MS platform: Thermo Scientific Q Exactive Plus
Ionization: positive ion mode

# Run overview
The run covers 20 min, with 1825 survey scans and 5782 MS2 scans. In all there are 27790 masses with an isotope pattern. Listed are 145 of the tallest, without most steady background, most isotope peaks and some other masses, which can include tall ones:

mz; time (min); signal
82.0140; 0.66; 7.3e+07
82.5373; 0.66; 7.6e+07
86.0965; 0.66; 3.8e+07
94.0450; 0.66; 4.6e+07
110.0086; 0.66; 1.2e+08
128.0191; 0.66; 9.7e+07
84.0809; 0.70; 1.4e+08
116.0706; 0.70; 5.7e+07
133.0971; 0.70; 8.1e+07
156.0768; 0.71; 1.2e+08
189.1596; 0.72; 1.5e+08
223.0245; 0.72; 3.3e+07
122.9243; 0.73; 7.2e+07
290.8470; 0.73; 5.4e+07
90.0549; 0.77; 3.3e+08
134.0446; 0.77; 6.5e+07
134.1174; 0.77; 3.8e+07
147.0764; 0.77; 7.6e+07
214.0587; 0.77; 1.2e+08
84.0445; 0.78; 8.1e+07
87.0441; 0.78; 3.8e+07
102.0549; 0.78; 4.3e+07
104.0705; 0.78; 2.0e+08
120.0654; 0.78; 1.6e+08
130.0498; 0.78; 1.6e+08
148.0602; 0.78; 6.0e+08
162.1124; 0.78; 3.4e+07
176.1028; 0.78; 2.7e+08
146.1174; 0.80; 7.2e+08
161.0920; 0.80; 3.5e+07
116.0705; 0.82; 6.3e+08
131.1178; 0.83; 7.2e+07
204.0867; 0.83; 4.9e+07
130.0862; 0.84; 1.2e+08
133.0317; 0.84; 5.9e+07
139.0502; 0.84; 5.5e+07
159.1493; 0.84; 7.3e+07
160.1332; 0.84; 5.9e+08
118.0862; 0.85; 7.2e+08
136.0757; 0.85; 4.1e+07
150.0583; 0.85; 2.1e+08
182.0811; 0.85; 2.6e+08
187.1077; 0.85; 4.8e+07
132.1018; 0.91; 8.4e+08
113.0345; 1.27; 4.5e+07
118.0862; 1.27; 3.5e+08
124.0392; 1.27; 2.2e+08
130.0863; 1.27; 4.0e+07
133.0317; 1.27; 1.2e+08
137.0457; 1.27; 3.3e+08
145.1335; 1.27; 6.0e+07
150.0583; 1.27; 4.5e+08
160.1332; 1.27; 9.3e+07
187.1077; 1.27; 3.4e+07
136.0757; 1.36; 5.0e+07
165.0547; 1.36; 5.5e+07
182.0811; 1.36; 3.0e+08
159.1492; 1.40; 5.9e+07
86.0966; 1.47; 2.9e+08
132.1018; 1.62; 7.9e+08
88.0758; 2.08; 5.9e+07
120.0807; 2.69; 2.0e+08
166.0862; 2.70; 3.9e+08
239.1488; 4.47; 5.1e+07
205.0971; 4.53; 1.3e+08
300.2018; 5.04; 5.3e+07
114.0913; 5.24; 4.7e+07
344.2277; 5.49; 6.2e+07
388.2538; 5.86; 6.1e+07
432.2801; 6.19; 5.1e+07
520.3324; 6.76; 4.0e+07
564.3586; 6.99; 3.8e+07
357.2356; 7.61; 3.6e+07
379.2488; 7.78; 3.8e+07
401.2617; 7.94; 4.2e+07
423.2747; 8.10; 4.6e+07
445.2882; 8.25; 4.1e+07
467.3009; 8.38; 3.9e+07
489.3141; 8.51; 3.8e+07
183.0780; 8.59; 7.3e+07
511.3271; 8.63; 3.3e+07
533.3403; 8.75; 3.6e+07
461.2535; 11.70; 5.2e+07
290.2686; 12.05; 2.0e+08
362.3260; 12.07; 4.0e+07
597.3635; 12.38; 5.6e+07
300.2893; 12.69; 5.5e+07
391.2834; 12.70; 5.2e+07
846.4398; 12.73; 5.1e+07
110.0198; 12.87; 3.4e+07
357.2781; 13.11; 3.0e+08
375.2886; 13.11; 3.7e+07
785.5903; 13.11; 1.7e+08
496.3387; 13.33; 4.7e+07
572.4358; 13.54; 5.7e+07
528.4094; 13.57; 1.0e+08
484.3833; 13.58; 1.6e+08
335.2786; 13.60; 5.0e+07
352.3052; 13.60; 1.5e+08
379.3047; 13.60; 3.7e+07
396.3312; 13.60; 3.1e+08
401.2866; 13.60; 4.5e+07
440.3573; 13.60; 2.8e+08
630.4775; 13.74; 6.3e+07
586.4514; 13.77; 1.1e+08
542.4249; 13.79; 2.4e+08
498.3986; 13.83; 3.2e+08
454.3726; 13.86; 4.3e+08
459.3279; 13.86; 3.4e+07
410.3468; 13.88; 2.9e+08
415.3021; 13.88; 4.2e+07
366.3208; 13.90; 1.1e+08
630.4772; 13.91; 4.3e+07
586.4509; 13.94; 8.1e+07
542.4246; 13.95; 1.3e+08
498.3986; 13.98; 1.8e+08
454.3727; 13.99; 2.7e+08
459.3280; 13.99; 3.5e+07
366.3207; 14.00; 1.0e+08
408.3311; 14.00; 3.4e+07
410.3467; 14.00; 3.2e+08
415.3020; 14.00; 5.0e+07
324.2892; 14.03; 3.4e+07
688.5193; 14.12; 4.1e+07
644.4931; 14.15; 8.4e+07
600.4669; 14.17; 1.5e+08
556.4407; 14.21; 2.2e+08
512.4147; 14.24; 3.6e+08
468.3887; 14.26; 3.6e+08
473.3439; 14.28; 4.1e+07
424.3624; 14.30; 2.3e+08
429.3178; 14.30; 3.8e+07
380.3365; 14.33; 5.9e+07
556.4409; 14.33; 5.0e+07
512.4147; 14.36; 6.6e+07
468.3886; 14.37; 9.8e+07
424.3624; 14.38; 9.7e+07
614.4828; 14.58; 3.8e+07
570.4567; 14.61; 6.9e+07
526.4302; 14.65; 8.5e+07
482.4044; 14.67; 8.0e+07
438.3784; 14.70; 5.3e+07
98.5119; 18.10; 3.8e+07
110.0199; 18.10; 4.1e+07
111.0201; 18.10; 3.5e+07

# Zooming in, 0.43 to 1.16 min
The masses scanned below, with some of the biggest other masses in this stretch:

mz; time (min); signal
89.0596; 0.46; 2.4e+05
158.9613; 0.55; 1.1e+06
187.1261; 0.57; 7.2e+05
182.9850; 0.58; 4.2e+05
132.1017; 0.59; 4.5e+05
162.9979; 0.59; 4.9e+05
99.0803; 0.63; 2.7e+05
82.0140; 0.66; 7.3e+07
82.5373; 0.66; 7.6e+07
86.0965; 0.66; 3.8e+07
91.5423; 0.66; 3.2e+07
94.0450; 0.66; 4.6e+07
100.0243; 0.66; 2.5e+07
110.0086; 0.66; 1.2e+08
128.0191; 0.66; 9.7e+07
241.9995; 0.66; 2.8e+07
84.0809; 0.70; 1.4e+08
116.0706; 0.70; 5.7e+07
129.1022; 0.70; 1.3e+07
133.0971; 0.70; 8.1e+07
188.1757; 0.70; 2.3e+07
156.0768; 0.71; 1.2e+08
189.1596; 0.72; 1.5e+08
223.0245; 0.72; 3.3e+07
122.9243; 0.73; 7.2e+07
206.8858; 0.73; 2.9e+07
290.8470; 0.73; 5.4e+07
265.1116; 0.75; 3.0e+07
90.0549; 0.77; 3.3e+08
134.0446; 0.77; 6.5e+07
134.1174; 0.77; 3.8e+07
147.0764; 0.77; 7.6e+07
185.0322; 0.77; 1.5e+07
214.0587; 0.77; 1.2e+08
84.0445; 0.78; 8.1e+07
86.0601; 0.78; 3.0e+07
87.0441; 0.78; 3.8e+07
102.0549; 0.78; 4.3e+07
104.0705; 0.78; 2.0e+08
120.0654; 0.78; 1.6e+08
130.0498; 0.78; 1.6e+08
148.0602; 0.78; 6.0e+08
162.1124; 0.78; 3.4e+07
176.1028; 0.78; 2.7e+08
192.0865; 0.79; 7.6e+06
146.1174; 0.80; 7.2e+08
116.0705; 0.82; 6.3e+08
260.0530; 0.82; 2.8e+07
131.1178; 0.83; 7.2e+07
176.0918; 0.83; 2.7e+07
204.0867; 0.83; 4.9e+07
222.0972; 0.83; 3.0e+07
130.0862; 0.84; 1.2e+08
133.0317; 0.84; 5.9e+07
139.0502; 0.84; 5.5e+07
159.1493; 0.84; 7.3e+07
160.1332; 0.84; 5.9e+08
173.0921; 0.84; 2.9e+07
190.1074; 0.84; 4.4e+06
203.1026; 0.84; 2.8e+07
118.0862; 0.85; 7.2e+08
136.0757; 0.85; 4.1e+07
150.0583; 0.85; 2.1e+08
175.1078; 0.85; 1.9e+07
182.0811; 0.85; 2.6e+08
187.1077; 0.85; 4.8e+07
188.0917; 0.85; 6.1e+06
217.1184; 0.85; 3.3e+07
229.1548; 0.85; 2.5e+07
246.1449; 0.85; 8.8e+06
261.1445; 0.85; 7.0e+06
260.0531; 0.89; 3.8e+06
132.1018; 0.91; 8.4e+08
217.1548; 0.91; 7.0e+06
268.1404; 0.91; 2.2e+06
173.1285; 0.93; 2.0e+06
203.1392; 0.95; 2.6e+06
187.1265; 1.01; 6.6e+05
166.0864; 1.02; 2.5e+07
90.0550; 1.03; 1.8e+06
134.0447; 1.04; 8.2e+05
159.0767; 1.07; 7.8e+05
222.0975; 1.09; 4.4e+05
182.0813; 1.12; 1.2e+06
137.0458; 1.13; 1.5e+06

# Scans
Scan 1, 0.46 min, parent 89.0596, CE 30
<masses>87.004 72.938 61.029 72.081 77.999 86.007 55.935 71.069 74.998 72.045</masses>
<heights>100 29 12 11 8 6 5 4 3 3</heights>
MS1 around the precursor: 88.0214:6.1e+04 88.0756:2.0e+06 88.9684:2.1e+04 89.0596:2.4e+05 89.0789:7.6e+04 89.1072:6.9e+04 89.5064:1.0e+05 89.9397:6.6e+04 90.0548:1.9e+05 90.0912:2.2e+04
Likely formula C4H8O2 ([M+H]+, ion C4H9O2+). Much of the strong signal is not assigned to this ion. The spectrum may be mixed.

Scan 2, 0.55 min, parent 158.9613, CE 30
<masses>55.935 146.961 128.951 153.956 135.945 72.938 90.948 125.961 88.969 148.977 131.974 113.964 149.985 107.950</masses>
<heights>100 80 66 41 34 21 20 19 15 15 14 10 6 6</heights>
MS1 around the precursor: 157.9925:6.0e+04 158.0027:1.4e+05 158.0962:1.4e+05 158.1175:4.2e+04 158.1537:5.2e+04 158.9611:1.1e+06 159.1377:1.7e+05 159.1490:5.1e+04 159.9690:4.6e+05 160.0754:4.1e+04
Likely inorganic or metal-containing ion. (p = 0.80)

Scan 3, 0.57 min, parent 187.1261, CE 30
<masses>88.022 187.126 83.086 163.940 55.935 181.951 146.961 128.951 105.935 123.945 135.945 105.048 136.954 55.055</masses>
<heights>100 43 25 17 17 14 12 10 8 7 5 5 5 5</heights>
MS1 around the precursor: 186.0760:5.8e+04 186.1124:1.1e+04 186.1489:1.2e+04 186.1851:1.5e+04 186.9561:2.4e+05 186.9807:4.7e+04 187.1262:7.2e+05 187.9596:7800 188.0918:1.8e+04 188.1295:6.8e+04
[M+H]+ of C9H18N2S; a weak lead is 3-cyclohexyl-1,1-dimethylthiourea, CN(C)C(=S)NC1CCCCC1 or something close to it. (p = 0.52).
Structure candidates for C9H18N2S [M+H]+, most likely first:
0.35 3-cyclohexyl-1,1-dimethylthiourea, CN(C)C(=S)NC1CCCCC1
0.65 something else
Fragment ions:
55.055 C4H7+
83.086 C6H11+
88.022 C3H6NS+
105.048 C3H9N2S+
187.126 C9H19N2S+ (precursor)

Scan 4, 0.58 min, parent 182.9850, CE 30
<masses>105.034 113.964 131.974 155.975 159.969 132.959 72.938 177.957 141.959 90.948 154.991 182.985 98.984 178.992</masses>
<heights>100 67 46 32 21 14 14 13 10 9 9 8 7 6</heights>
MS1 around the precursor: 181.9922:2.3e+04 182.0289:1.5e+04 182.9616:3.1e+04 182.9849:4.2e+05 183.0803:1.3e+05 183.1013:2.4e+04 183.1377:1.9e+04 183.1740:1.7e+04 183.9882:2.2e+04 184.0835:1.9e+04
Likely inorganic or metal-containing ion. (p = 0.80)

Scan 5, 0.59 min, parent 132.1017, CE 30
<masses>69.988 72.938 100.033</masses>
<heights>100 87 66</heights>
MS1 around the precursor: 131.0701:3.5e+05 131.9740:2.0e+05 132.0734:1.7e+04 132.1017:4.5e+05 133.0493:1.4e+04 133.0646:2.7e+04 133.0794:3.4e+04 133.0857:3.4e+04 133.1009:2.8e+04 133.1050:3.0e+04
Ion formula C6H14NO2+; adduct and structure open. Much of the strong signal is not assigned to this ion.

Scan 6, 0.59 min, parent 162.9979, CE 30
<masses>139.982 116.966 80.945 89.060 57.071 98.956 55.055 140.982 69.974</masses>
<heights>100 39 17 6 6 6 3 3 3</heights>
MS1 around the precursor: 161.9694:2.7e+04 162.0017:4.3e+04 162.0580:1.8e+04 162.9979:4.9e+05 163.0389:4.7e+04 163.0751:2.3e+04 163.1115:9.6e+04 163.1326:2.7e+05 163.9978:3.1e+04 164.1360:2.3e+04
Likely inorganic or metal-containing ion. (p = 0.80)

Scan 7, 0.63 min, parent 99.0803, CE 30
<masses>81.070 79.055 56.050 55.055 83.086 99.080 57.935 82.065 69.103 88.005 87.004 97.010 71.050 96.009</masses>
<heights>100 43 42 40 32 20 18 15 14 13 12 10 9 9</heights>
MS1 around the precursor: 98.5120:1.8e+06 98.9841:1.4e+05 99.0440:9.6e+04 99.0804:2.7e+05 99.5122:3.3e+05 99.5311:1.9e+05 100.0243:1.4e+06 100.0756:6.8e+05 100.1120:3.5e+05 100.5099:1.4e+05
Likely formula C6H10O ([M+H]+, ion C6H11O+). The spectrum may be mixed.

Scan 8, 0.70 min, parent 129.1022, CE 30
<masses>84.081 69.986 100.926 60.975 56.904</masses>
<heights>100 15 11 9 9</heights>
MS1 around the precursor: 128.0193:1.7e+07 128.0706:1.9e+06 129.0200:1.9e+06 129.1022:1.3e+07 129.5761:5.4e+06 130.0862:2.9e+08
Ion formula C6H13N2O+; adduct and structure open. Possibly formed in the source. (p = 1.00).
Fragment ions:
84.081 C5H10N+

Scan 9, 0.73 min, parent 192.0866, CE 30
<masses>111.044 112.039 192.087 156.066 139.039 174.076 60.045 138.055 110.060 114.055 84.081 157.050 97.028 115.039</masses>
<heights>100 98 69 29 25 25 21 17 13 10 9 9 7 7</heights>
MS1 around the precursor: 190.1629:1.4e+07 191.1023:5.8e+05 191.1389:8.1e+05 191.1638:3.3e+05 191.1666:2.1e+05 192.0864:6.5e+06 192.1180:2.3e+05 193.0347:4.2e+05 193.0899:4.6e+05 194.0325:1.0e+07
Likely formula C7H13NO5 ([M+H]+, ion C7H14NO5+). (p = 0.83).
Structure candidates for C7H13NO5 [M+H]+, most likely first:
0.06 1,3,4,5-tetrahydroxycyclohexane-1-carboxamide, NC(=O)C1(O)CC(O)C(O)C(O)C1
0.04 3-amino-1,4,5-trihydroxycyclohexane-1-carboxylic acid, NC1CC(O)(C(=O)O)CC(O)C1O (in silico)
0.90 something else
Fragment ions:
60.045 C2H6NO+
84.081 C5H10N+
97.028 C5H5O2+
110.060 C6H8NO+
111.044 C6H7O2+
112.039 C5H6NO2+
114.055 C5H8NO2+
115.039 C5H7O3+
138.055 C7H8NO2+
139.039 C7H7O3+
156.066 C7H10NO3+
157.050 C7H9O4+
174.076 C7H12NO4+
192.087 C7H14NO5+ (precursor)

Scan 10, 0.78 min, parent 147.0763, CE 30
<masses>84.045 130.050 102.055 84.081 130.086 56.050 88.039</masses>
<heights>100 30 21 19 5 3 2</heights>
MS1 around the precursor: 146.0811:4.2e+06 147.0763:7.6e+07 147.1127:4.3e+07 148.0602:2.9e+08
[M+H]+, C5H10N2O3, OC(=O)C(N)CCC(N)=O, Glutamine [level 2] Regioisomers cannot be ruled out by MS2.
Fragment ions:
56.050 C3H6N+
84.045 C4H6NO+
102.055 C4H8NO2+
130.050 C5H8NO3+

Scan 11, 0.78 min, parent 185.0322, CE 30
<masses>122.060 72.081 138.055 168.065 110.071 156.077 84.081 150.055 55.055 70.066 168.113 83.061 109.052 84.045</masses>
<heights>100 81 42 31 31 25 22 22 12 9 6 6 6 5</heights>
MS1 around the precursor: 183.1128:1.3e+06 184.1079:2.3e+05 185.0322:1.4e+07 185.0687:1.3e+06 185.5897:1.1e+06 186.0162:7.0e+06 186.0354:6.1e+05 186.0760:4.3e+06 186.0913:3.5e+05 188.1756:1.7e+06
Elutes with scan 10, and together they fit one molecule, C5H10N2O3, as [M+H]+ there and [M+K]+ here. That would make the ion C5H10KN2O3+.

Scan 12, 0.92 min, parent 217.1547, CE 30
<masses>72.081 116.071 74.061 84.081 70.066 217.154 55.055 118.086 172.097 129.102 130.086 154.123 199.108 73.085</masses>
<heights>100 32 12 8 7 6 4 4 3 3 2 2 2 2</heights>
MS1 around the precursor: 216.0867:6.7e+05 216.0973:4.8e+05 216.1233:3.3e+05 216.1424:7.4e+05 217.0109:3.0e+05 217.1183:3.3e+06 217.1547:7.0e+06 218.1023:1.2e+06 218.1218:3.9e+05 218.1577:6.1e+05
Likely formula C10H20N2O3 ([M+H]+, ion C10H21N2O3+). (p = 0.97).
Fragment ions:
55.055 C4H7+
70.066 C4H8N+
72.081 C4H10N+
74.061 C3H8NO+
84.081 C5H10N+
116.071 C5H10NO2+
118.086 C5H12NO2+
217.154 C10H21N2O3+ (precursor)

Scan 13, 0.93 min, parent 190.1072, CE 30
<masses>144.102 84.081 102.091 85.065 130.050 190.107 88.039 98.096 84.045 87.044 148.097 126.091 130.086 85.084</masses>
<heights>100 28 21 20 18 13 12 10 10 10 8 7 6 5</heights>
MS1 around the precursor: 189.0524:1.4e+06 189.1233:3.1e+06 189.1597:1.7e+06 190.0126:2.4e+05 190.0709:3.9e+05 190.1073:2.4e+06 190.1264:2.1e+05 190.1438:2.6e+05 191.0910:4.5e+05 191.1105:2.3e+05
Ion formula C8H16NO4+; adduct and structure open. (p = 1.00).
Fragment ions:
84.045 C4H6NO+
84.081 C5H10N+
85.065 C5H9O+
87.044 C4H7O2+
88.039 C3H6NO2+
98.096 C6H12N+
102.091 C5H12NO+
126.091 C7H12NO+
130.050 C5H8NO3+
130.086 C6H12NO2+
144.102 C7H14NO2+
148.097 C6H14NO3+
190.107 C8H16NO4+ (precursor)

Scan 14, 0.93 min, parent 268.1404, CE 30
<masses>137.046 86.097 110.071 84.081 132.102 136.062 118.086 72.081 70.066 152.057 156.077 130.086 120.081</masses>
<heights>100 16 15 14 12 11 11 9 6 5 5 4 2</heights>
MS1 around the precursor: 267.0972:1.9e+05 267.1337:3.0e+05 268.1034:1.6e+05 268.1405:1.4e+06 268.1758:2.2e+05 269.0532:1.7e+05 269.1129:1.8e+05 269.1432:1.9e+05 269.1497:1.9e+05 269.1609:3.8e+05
Likely formula C11H17N5O3 ([M+H]+, ion C11H18N5O3+). (p = 0.85).
Fragment ions:
70.066 C4H8N+
72.081 C4H10N+
84.081 C5H10N+
86.097 C5H12N+
110.071 C5H8N3+
118.086 C5H12NO2+
130.086 C6H12NO2+
132.102 C6H14NO2+
136.062 C5H6N5+
137.046 C5H5N4O+
152.057 C5H6N5O+
156.077 C6H10N3O2+

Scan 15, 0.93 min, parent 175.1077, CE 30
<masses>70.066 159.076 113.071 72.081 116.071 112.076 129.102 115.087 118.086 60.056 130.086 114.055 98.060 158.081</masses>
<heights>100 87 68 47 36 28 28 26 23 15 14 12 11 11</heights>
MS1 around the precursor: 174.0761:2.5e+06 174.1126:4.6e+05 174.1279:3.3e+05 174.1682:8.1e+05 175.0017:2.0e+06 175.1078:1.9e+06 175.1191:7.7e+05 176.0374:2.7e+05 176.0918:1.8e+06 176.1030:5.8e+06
[M+H]+ of C7H14N2O3; a weak lead is Gly-Val, CC(C)C(NC(=O)CN)C(=O)O or something close to it. (p = 0.58) The spectrum may be mixed.
Structure candidates for C7H14N2O3 [M+H]+, most likely first:
0.44 Gly-Val, CC(C)C(NC(=O)CN)C(=O)O
0.56 something else
Fragment ions:
70.066 C4H8N+
72.081 C4H10N+
98.060 C5H8NO+
112.076 C6H10NO+
113.071 C5H9N2O+
114.055 C5H8NO2+
115.087 C5H11N2O+
116.071 C5H10NO2+
118.086 C5H12NO2+
129.102 C6H13N2O+
130.086 C6H12NO2+
158.081 C7H12NO3+
159.076 C6H11N2O3+

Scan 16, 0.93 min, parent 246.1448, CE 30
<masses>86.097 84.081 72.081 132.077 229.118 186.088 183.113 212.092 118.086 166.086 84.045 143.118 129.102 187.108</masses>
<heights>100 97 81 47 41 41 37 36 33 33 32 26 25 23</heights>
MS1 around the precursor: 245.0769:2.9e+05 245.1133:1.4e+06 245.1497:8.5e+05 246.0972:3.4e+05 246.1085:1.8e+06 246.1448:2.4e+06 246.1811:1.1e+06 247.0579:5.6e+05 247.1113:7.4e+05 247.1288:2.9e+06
Likely formula C10H19N3O4 ([M+H]+, ion C10H20N3O4+). (p = 0.99).
Fragment ions:
72.081 C4H10N+
84.045 C4H6NO+
84.081 C5H10N+
86.097 C5H12N+
118.086 C5H12NO2+
129.102 C6H13N2O+
132.077 C4H10N3O2+
143.118 C7H15N2O+
166.086 C9H12NO2+
183.113 C9H15N2O2+
186.088 C7H12N3O3+
187.108 C8H15N2O3+
229.118 C10H17N2O4+

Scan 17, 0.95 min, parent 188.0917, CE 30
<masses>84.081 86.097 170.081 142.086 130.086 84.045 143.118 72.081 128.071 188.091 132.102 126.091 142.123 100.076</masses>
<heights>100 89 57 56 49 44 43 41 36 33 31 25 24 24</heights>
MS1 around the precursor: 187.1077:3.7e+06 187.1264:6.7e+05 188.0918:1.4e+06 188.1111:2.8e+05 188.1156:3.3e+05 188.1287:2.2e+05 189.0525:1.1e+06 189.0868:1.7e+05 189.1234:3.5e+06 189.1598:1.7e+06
Likely formula C8H13NO4 ([M+H]+, ion C8H14NO4+). (p = 0.92).
Fragment ions:
72.081 C4H10N+
84.045 C4H6NO+
84.081 C5H10N+
86.097 C5H12N+
100.076 C5H10NO+
126.091 C7H12NO+
128.071 C6H10NO2+
130.086 C6H12NO2+
132.102 C6H14NO2+
142.086 C7H12NO2+
170.081 C8H12NO3+
188.091 C8H14NO4+ (precursor)

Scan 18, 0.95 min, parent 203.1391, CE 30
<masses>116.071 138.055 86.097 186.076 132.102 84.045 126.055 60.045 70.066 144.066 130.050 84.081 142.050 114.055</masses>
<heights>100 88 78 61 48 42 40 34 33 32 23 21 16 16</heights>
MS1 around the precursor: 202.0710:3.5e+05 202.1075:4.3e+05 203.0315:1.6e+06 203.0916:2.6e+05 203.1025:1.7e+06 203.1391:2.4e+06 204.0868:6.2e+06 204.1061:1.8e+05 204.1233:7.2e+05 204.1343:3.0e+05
Ion formula C9H19N2O3+; adduct and structure open. (p = 1.00).
Fragment ions:
60.045 C2H6NO+
70.066 C4H8N+
84.045 C4H6NO+
84.081 C5H10N+
86.097 C5H12N+
114.055 C5H8NO2+
116.071 C5H10NO2+
126.055 C6H8NO2+
130.050 C5H8NO3+
132.102 C6H14NO2+
144.066 C6H10NO3+

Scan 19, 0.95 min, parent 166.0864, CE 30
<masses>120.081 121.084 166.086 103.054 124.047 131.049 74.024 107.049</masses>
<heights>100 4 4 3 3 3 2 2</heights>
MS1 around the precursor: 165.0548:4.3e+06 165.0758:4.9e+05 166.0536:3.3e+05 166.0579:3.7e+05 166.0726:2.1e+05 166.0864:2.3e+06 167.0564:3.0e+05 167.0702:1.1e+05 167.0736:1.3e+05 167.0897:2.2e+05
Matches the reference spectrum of Phenylalanine. Formula C9H11NO2, ion [M+H]+, structure NC(Cc1ccccc1)C(=O)O.
Fragment ions:
103.054 C8H7+
107.049 C7H7O+
120.081 C8H10N+
131.049 C9H7O+
166.086 C9H12NO2+ (precursor)

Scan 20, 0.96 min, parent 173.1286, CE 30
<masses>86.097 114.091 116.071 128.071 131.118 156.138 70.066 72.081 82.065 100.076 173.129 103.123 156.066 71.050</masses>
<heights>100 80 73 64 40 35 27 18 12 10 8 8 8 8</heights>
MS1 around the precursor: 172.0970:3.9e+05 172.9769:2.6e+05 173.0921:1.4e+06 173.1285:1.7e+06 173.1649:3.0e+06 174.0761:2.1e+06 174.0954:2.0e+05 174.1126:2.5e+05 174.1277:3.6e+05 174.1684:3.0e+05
Level 3: C8H16N2O2 | [M+H]+ | N-(4-acetamidobutyl)acetamide or isomer | CC(=O)NCCCCNC(C)=O.
Fragment ions:
70.066 C4H8N+
71.050 C4H7O+
72.081 C4H10N+
86.097 C5H12N+
100.076 C5H10NO+
103.123 C5H15N2+
114.091 C6H12NO+
128.071 C6H10NO2+
131.118 C6H15N2O+
173.129 C8H17N2O2+ (precursor)

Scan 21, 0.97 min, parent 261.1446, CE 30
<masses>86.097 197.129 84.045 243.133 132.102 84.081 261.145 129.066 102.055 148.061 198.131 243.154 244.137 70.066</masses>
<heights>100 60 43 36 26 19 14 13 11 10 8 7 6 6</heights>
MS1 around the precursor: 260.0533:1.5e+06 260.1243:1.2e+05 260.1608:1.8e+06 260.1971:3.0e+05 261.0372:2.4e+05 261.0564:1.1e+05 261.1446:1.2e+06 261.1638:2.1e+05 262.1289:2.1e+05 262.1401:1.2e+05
Likely formula C11H20N2O5 ([M+H]+, ion C11H21N2O5+). (p = 0.98). Class: Carboxylic acids and derivatives.
Structure candidates for C11H20N2O5 [M+H]+, most likely first:
0.10 Glu-Leu, CC(C)CC(NC(=O)C(N)CCC(=O)O)C(=O)O
0.10 glutamylisoleucine, CCC(C)C(NC(=O)C(N)CCC(=O)O)C(=O)O
0.80 something else
Fragment ions:
70.066 C4H8N+
84.045 C4H6NO+
84.081 C5H10N+
86.097 C5H12N+
102.055 C4H8NO2+
129.066 C5H9N2O2+
132.102 C6H14NO2+
148.061 C5H10NO4+
197.129 C10H17N2O2+
243.133 C11H19N2O4+
261.145 C11H21N2O5+ (precursor)

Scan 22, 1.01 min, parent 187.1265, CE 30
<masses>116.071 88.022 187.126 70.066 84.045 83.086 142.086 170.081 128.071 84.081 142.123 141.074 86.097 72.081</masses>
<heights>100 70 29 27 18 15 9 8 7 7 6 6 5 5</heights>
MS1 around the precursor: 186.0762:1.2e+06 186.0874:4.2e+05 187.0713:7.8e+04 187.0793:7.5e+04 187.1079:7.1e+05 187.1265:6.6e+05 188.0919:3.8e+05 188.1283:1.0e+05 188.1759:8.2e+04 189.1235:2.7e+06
Ion formula C9H19N2S+; adduct and structure open. This scan alone may not settle the call. The spectrum may be mixed.

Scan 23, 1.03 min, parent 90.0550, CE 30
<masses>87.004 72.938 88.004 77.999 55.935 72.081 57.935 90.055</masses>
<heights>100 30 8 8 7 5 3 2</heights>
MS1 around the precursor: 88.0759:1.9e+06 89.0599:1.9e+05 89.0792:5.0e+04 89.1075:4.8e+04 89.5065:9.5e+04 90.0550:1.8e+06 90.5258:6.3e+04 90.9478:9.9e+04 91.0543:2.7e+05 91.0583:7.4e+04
Ion formula C3H8NO2+; adduct and structure open. Possibly formed in the source. Much of the strong signal is not assigned to this ion.

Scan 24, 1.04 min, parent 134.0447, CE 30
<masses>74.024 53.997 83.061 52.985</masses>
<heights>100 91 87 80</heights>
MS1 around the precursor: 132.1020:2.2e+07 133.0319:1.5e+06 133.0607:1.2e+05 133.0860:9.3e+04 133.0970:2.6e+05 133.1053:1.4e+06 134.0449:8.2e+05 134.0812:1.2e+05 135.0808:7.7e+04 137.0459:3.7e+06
Likely formula C4H7NO4 ([M+H]+, ion C4H8NO4+). (p = 0.71).
Structure candidates for C4H7NO4 [M+H]+, most likely first:
0.34 Aspartic acid, NC(CC(=O)O)C(=O)O
0.66 something else
Fragment ions:
53.997 C2NO+
74.024 C2H4NO2+

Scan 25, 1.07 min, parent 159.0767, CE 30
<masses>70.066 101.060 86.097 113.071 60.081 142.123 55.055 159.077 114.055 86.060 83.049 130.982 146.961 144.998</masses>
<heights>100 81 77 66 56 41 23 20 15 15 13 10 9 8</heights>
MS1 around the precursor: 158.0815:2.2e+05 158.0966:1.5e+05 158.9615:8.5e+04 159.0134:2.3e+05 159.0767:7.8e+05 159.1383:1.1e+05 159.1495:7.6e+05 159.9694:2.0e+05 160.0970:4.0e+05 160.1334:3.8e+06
Likely formula C6H10N2O3 ([M+H]+, ion C6H11N2O3+). (p = 0.84) The spectrum may be mixed.
Fragment ions:
55.055 C4H7+
60.081 C3H10N+
70.066 C4H8N+
83.049 C5H7O+
86.060 C4H8NO+
101.060 C5H9O2+
113.071 C5H9N2O+
114.055 C5H8NO2+
159.077 C6H11N2O3+ (precursor)

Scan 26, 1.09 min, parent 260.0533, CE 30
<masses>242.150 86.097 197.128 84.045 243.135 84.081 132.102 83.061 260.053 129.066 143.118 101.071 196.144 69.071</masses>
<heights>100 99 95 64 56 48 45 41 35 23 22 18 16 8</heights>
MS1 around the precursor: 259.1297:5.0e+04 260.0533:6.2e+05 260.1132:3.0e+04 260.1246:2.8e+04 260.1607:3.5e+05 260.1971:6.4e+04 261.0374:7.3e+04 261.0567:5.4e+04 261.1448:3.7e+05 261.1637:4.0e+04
Ion formula C8H15KNO6+; adduct and structure open. This ion alone may not settle the call. Much of the strong signal is not assigned to this ion.

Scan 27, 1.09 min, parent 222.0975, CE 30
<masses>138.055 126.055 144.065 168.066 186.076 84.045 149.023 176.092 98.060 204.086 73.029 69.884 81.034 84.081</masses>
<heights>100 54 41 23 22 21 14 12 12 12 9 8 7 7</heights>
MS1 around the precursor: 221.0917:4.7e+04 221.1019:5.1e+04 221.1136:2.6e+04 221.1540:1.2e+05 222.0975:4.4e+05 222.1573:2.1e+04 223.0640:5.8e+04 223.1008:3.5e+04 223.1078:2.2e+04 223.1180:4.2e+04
[M+H]+ of C8H15NO6; probably N-acetylglucosamine, CC(=O)NC1C(O)OC(CO)C(O)C1O or a near isomer. (p = 0.74). Class: Organooxygen compounds.
Fragment ions:
73.029 C3H5O2+
81.034 C5H5O+
84.045 C4H6NO+
84.081 C5H10N+
98.060 C5H8NO+
126.055 C6H8NO2+
138.055 C7H8NO2+
144.065 C6H10NO3+
168.066 C8H10NO3+
176.092 C7H14NO4+
186.076 C8H12NO4+
204.086 C8H14NO5+

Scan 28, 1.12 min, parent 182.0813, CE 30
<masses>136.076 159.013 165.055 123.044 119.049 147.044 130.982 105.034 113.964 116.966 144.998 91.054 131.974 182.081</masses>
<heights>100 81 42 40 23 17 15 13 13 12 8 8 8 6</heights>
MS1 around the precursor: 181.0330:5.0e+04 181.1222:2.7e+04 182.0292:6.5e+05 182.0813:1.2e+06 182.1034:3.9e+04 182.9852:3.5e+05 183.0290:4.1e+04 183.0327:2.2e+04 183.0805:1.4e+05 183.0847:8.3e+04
Likely Tyrosine, NC(Cc1ccc(O)cc1)C(=O)O (C9H11NO3, [M+H]+). (p = 0.86).
Structure candidates for C9H11NO3 [M+H]+, most likely first:
0.86 Tyrosine, NC(Cc1ccc(O)cc1)C(=O)O
0.14 something else
Fragment ions:
91.054 C7H7+ benzyl/tropylium
105.034 C7H5O+
119.049 C8H7O+
123.044 C7H7O2+
136.076 C8H10NO+ tyrosine immonium
147.044 C9H7O2+
165.055 C9H9O3+
182.081 C9H12NO3+ (precursor)

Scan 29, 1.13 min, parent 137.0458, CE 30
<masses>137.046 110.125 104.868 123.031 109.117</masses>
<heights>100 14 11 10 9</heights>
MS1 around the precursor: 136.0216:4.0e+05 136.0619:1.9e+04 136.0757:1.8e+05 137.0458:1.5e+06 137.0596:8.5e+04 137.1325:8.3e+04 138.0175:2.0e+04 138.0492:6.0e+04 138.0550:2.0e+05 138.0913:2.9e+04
Best ion formula, uncertain: C5H5N4O+.

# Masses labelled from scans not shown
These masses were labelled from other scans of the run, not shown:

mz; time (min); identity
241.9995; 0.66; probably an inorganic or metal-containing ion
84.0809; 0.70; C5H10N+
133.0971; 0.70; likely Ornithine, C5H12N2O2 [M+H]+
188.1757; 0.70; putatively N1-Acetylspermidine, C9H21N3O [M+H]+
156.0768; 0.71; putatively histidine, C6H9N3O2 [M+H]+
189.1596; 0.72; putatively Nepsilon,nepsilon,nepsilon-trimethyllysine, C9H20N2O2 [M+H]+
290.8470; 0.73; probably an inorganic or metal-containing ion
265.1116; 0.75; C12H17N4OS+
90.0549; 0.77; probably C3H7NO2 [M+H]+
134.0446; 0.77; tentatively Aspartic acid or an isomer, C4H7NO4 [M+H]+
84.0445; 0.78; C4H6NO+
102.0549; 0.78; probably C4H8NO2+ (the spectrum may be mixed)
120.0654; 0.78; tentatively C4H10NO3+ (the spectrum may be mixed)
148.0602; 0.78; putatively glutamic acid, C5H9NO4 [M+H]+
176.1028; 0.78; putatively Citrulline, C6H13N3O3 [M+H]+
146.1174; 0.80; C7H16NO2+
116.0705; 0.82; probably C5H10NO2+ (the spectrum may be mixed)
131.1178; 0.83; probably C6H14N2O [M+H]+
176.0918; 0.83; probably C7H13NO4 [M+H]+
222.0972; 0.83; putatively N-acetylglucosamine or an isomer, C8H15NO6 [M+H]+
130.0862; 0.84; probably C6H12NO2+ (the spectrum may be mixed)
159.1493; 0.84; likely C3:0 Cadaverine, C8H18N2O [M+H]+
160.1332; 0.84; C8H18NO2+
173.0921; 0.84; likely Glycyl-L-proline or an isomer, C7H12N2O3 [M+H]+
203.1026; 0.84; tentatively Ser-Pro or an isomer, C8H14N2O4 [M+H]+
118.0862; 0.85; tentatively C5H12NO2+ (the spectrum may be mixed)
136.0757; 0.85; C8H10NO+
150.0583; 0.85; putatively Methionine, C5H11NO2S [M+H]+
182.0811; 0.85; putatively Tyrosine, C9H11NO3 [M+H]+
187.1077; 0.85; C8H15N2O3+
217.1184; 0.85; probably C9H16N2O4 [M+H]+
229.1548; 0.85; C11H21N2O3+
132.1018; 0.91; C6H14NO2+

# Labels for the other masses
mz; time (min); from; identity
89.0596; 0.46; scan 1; probably C4H8O2 [M+H]+ (the spectrum may be mixed)
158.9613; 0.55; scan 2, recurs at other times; probably an inorganic or metal-containing ion (perhaps background, or a peak's tail)
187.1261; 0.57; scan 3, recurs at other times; tentatively 3-cyclohexyl-1,1-dimethylthiourea or an isomer, C9H18N2S [M+H]+ (perhaps background, or a peak's tail)
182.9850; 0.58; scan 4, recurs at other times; probably an inorganic or metal-containing ion (perhaps background, or a peak's tail)
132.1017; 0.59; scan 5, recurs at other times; probably C6H14NO2+ (the spectrum may be mixed) (perhaps background, or a peak's tail)
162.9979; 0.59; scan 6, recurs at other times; probably an inorganic or metal-containing ion (perhaps background, or a peak's tail)
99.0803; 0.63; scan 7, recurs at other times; probably C6H10O [M+H]+ (the spectrum may be mixed) (perhaps background, or a peak's tail)
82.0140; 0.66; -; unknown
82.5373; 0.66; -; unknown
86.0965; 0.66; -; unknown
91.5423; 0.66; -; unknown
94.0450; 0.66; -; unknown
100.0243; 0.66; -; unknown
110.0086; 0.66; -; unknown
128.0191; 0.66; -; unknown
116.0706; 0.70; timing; probably [M+H-NH3]+ of the molecule that gives 133.0971 (likely Ornithine)
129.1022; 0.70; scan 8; C6H13N2O+
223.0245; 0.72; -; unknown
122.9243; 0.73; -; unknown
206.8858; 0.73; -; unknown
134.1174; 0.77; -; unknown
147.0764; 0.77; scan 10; putatively Glutamine, C5H10N2O3 [M+H]+
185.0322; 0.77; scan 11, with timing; probably [M+K]+ of the molecule that gives 147.0764 (putatively Glutamine)
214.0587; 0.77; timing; probably [M+K]+ of the molecule that gives 176.1028 (putatively Citrulline)
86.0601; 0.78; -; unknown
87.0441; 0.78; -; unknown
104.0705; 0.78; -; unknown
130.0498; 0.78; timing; probably [M+H-NH3]+ of the molecule that gives 147.0764 (putatively Glutamine)
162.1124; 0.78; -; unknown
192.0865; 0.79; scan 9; probably C7H13NO5 [M+H]+
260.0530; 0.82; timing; probably [M+K]+ of the molecule that gives 222.0972 (putatively N-acetylglucosamine or an isomer)
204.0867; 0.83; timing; probably [M+H-H2O]+ of the molecule that gives 222.0972 (putatively N-acetylglucosamine or an isomer)
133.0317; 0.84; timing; probably [M+H-NH3]+ of the molecule that gives 150.0583 (putatively Methionine)
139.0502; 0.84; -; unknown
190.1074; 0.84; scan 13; C8H16NO4+
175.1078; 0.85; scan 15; tentatively Gly-Val or an isomer, C7H14N2O3 [M+H]+ (the spectrum may be mixed)
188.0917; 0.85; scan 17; probably C8H13NO4 [M+H]+
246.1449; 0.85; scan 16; probably C10H19N3O4 [M+H]+
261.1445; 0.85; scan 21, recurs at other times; probably C11H20N2O5 [M+H]+ (perhaps background, or a peak's tail)
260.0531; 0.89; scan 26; probably C8H15KNO6+ (the spectrum may be mixed)
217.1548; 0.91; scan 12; probably C10H20N2O3 [M+H]+
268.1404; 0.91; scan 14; probably C11H17N5O3 [M+H]+
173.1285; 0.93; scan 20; tentatively N-(4-acetamidobutyl)acetamide or an isomer, C8H16N2O2 [M+H]+
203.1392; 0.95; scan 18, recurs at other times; C9H19N2O3+ (perhaps background, or a peak's tail)
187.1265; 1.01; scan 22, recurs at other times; probably C9H19N2S+ (the spectrum may be mixed) (perhaps background, or a peak's tail)
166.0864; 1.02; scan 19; putatively Phenylalanine, C9H11NO2 [M+H]+
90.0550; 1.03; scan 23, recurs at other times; probably C3H8NO2+ (the spectrum may be mixed) (perhaps background, or a peak's tail)
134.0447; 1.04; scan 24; probably C4H7NO4 [M+H]+
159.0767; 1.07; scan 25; probably C6H10N2O3 [M+H]+ (the spectrum may be mixed)
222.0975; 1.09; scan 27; likely N-acetylglucosamine or an isomer, C8H15NO6 [M+H]+
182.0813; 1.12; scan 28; likely Tyrosine, C9H11NO3 [M+H]+
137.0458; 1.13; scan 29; tentatively C5H5N4O+

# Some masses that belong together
- At 0.70 min, 2 masses probably come from one molecule, likely Ornithine (C5H12N2O2): 133.0971 [M+H]+ and 116.0706 [M+H-NH3]+.
- At 0.77 min, 3 masses probably come from one molecule, putatively Glutamine (C5H10N2O3): 147.0764 [M+H]+, 185.0322 [M+K]+ and 130.0498 [M+H-NH3]+.
- At 0.78 min, 2 masses probably come from one molecule, putatively Citrulline (C6H13N3O3): 176.1028 [M+H]+ and 214.0587 [M+K]+.
- At 0.83 min, 3 masses probably come from one molecule, putatively N-acetylglucosamine or an isomer (C8H15NO6): 222.0972 [M+H]+, 260.0530 [M+K]+ and 204.0867 [M+H-H2O]+.
- At 0.85 min, 2 masses probably come from one molecule, putatively Methionine (C5H11NO2S): 150.0583 [M+H]+ and 133.0317 [M+H-NH3]+.